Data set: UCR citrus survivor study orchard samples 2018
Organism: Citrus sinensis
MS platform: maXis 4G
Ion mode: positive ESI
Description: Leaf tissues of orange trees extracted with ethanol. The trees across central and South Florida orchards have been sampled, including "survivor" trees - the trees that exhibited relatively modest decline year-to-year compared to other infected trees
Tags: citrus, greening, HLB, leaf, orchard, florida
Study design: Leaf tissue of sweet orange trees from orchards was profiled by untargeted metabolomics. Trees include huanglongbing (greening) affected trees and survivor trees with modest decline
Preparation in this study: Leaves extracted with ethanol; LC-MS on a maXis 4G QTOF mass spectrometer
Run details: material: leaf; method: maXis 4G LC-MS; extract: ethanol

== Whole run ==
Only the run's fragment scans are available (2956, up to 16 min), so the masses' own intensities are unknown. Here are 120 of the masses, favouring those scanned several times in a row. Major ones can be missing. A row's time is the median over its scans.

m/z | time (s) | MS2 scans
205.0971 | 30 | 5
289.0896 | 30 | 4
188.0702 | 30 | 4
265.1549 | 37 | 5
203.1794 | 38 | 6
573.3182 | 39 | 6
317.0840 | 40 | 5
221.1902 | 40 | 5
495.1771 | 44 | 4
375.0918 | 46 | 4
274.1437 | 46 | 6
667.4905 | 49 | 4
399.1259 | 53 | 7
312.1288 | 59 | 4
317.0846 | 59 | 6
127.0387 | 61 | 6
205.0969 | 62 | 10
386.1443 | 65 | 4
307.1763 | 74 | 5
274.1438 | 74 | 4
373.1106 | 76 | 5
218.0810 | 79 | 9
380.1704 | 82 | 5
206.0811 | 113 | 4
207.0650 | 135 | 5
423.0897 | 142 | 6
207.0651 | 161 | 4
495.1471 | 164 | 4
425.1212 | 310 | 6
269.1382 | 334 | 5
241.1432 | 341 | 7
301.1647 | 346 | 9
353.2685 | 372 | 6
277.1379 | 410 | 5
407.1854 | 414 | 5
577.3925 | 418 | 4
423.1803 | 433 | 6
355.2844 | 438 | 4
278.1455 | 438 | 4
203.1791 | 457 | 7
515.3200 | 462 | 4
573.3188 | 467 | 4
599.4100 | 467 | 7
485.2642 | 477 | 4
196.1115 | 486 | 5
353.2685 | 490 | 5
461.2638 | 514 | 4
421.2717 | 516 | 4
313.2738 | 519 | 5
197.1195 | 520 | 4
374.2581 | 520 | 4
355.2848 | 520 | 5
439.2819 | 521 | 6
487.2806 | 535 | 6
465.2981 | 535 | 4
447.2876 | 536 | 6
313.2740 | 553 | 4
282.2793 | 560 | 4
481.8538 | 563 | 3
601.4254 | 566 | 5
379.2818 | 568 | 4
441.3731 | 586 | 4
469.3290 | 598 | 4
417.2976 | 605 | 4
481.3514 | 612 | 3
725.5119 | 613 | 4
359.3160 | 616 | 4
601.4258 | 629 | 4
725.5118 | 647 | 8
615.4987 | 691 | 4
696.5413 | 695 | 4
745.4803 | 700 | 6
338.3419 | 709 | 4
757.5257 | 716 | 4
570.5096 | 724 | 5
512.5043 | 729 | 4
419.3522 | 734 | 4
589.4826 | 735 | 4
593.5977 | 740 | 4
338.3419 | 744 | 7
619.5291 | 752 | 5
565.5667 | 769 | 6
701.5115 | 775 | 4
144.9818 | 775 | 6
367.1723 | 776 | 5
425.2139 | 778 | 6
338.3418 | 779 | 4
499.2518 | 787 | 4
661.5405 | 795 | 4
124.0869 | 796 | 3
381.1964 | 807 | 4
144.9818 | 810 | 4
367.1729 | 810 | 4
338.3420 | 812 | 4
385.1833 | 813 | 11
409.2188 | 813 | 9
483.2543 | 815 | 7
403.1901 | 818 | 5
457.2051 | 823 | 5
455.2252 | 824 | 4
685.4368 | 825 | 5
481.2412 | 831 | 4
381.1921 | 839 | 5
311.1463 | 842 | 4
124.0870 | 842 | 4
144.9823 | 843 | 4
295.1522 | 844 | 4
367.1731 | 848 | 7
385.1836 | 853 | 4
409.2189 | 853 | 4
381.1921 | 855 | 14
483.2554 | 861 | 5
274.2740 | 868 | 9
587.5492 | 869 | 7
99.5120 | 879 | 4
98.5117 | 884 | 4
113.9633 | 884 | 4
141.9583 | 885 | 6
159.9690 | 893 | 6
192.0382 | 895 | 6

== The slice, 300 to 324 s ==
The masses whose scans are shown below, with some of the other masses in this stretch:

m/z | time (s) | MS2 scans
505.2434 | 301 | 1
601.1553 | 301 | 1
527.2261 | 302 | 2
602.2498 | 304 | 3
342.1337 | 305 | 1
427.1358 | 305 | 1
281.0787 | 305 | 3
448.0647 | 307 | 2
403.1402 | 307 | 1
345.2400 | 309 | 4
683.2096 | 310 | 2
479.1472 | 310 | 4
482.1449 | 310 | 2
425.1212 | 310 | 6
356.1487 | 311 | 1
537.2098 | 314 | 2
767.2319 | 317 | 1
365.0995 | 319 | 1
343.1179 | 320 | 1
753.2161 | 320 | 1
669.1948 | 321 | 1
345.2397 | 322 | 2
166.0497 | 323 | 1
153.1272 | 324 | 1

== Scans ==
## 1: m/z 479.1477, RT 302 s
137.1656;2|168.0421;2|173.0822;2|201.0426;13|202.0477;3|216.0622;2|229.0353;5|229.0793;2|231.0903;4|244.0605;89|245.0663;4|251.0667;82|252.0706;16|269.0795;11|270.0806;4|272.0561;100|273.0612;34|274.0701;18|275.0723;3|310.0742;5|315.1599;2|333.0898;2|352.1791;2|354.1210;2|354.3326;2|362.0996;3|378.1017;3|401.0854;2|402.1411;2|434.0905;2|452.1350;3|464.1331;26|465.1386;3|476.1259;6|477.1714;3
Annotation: Best ion formula, uncertain: C28H24NaO6+. A better scan would help confirm this. Some main peaks are unassigned, so the spectrum may be mixed.

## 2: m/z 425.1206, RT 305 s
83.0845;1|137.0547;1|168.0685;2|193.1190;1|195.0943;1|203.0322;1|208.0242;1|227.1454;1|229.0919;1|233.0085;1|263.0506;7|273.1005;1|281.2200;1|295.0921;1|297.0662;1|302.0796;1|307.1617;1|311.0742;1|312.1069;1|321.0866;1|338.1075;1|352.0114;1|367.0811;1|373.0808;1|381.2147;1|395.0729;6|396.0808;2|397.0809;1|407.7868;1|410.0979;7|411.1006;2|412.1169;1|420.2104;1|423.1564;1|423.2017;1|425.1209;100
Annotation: Likely formula C21H22O8 ([M+Na]+, ion C21H22NaO8+).

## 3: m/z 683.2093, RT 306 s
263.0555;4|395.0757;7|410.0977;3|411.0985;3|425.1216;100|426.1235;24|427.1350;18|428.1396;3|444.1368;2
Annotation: Candidate ion formulas, none certain: C33H35N2O14+, score 0.09.

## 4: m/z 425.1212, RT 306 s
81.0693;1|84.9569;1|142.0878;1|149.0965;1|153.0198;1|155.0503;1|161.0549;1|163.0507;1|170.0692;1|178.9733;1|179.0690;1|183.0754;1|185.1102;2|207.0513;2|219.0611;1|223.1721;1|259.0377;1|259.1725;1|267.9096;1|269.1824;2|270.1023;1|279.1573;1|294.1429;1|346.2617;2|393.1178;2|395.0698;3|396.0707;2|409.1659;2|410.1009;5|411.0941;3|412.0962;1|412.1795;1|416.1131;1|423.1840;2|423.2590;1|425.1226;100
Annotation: Best ion formula, uncertain: C21H22NaO8+.

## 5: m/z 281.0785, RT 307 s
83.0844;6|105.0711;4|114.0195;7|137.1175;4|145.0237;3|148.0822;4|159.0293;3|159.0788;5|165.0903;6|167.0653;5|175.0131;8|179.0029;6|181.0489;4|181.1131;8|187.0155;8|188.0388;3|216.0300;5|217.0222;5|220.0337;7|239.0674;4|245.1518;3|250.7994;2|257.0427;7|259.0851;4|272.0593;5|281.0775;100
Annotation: Best ion formula, uncertain: C15H14NaO4+.

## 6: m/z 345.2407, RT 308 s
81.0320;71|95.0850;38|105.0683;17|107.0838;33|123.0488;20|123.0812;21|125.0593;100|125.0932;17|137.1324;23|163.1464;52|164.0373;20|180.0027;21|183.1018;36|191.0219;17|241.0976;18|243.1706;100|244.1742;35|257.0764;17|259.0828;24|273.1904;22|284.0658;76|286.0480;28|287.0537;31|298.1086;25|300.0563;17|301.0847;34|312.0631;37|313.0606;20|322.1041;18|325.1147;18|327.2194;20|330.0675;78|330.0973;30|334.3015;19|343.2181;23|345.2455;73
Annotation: Best ion formula, uncertain: C20H34NaO3+. A better scan would help confirm this.

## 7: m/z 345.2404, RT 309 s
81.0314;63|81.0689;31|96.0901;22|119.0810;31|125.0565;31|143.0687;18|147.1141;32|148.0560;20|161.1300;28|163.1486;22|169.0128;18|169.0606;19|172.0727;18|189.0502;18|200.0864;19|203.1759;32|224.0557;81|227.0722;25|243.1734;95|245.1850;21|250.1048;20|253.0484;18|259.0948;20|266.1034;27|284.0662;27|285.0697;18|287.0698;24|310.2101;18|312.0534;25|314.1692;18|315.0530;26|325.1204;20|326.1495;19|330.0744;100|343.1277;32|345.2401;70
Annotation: Best ion formula, uncertain: C20H34NaO3+. A better scan would help confirm this.

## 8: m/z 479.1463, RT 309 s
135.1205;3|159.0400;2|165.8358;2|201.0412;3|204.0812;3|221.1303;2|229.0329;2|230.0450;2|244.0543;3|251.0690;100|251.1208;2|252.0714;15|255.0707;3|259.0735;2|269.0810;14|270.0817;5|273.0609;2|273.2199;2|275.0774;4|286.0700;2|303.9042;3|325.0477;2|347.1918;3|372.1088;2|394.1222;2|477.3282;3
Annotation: Ion formula C28H24NaO6+; adduct and structure open. A better scan would help confirm this.
Peak formulas, by exact mass:
  269.0810 C16H13O4+
  251.0690 C16H11O3+

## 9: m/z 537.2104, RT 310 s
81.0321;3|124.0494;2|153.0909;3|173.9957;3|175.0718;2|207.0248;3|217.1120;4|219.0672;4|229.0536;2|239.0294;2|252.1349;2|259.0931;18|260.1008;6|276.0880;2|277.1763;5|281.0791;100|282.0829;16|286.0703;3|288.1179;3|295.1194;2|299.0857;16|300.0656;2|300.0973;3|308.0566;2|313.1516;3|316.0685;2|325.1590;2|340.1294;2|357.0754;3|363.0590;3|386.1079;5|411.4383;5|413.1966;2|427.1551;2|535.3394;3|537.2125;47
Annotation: Best ion formula, uncertain: C28H34NaO9+. A better scan would help confirm this.
Peak formulas, by exact mass:
  537.2125 precursor
  277.1763 C15H26NaO3+
  259.0931 C13H16NaO4+

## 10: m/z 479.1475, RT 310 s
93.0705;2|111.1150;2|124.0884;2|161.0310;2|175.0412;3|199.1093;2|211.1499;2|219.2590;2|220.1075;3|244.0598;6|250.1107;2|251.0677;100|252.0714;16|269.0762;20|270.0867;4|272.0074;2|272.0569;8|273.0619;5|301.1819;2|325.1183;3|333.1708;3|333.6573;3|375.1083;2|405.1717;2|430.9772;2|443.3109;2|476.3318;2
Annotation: Ion formula C28H24NaO6+; adduct and structure open. A better scan would help confirm this.
Peak formulas, by exact mass:
  251.0677 C14H12NaO3+

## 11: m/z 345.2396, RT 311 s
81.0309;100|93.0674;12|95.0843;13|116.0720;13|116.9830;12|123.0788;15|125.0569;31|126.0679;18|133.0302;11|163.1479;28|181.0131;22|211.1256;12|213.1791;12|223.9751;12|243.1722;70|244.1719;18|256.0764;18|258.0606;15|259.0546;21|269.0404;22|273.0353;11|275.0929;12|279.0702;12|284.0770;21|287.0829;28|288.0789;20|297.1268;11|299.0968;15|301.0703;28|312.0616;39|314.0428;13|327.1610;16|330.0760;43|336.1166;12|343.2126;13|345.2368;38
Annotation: Best ion formula, uncertain: C20H34NaO3+. A better scan would help confirm this.

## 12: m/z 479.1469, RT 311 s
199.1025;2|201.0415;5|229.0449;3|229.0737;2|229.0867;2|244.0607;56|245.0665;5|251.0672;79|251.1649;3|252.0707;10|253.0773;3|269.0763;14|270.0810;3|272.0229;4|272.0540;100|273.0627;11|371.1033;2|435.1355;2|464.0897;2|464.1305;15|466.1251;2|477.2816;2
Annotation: Ion formula C28H24NaO6+; adduct and structure open. A better scan would help confirm this. Some main peaks are unassigned, so the spectrum may be mixed.

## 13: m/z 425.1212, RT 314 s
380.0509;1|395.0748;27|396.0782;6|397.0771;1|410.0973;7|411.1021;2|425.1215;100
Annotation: [M+Na]+ of C21H22O8, probably Nobiletin, COc1ccc(-c2cc(=O)c3c(OC)c(OC)c(OC)c(OC)c3o2)cc1OC. Likely class: Flavonoids.
Chance of each structure for C21H22O8 [M+Na]+:
  Nobiletin, COc1ccc(-c2cc(=O)c3c(OC)c(OC)c(OC)c(OC)c3o2)cc1OC 0.72
  something else 0.28
Peak formulas, by exact mass:
  425.1215 precursor
  410.0973 C20H19NaO8+•
  395.0748 C19H16NaO8+ (loss of C2H6)

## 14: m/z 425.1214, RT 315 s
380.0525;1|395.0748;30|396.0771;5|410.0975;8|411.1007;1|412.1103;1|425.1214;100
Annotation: [M+Na]+ of C21H22O8, probably Nobiletin, COc1ccc(-c2cc(=O)c3c(OC)c(OC)c(OC)c(OC)c3o2)cc1OC. Likely class: Flavonoids.
Chance of each structure for C21H22O8 [M+Na]+:
  Nobiletin, COc1ccc(-c2cc(=O)c3c(OC)c(OC)c(OC)c(OC)c3o2)cc1OC 0.72
  something else 0.28
Peak formulas, by exact mass:
  425.1214 precursor
  410.0975 C20H19NaO8+•
  395.0748 C19H16NaO8+ (loss of C2H6)

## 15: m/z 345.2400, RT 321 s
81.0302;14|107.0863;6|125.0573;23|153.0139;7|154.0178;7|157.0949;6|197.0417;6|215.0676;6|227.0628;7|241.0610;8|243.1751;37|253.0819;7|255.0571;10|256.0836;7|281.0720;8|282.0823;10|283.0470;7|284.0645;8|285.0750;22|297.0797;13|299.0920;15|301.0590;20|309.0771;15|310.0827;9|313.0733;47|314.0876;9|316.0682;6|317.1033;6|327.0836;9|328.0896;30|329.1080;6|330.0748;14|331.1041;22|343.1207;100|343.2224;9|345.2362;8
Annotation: Ion formula C20H34NaO3+; adduct and structure open. A better scan would help confirm this. Some main peaks are unassigned, so the spectrum may be mixed.

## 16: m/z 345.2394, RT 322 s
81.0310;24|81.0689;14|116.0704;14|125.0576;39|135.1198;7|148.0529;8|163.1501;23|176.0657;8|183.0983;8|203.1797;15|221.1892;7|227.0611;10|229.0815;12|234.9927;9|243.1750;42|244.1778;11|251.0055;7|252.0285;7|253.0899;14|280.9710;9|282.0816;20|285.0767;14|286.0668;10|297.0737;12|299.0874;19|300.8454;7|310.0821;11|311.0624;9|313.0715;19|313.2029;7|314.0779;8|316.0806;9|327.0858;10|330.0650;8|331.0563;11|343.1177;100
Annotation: Best ion formula, uncertain: C20H34NaO3+. Some main peaks are unassigned, so the spectrum may be mixed.

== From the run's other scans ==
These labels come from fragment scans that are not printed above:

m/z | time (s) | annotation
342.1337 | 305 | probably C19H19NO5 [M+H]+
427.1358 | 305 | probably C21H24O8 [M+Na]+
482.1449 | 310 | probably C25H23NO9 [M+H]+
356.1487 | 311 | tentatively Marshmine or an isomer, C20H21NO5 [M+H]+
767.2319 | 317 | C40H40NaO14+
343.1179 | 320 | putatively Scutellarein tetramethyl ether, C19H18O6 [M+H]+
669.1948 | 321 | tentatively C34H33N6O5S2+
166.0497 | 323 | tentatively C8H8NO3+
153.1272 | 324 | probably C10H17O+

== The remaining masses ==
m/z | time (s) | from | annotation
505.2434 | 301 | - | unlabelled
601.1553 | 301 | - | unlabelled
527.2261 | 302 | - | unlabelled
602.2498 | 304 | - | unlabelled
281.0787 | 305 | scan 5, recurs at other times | tentatively C15H14NaO4+ (perhaps background, or a peak's tail)
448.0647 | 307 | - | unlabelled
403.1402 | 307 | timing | probably [M+H]+ of the molecule that gives 425.1212 (likely Nobiletin)
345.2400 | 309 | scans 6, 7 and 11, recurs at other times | tentatively C20H34NaO3+ (perhaps background, or a peak's tail)
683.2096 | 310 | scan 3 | unlabelled
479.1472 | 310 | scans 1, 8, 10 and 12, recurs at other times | tentatively C28H24NaO6+ (the spectrum may be mixed) (perhaps background, or a peak's tail)
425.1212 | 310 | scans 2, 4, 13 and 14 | likely Nobiletin, C21H22O8 [M+Na]+
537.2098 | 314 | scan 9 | tentatively C28H34NaO9+
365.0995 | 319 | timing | probably [M+Na]+ of the molecule that gives 343.1179 (putatively Scutellarein tetramethyl ether)
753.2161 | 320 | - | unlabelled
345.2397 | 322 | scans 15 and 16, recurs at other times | probably C20H34NaO3+ (the spectrum may be mixed) (perhaps background, or a peak's tail)

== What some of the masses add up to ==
- At 310 s, 2 masses probably come from one molecule, likely Nobiletin (C21H22O8): 425.1212 [M+Na]+ and 403.1402 [M+H]+.
- At 320 s, 2 masses probably come from one molecule, putatively Scutellarein tetramethyl ether (C19H18O6): 343.1179 [M+H]+ and 365.0995 [M+Na]+.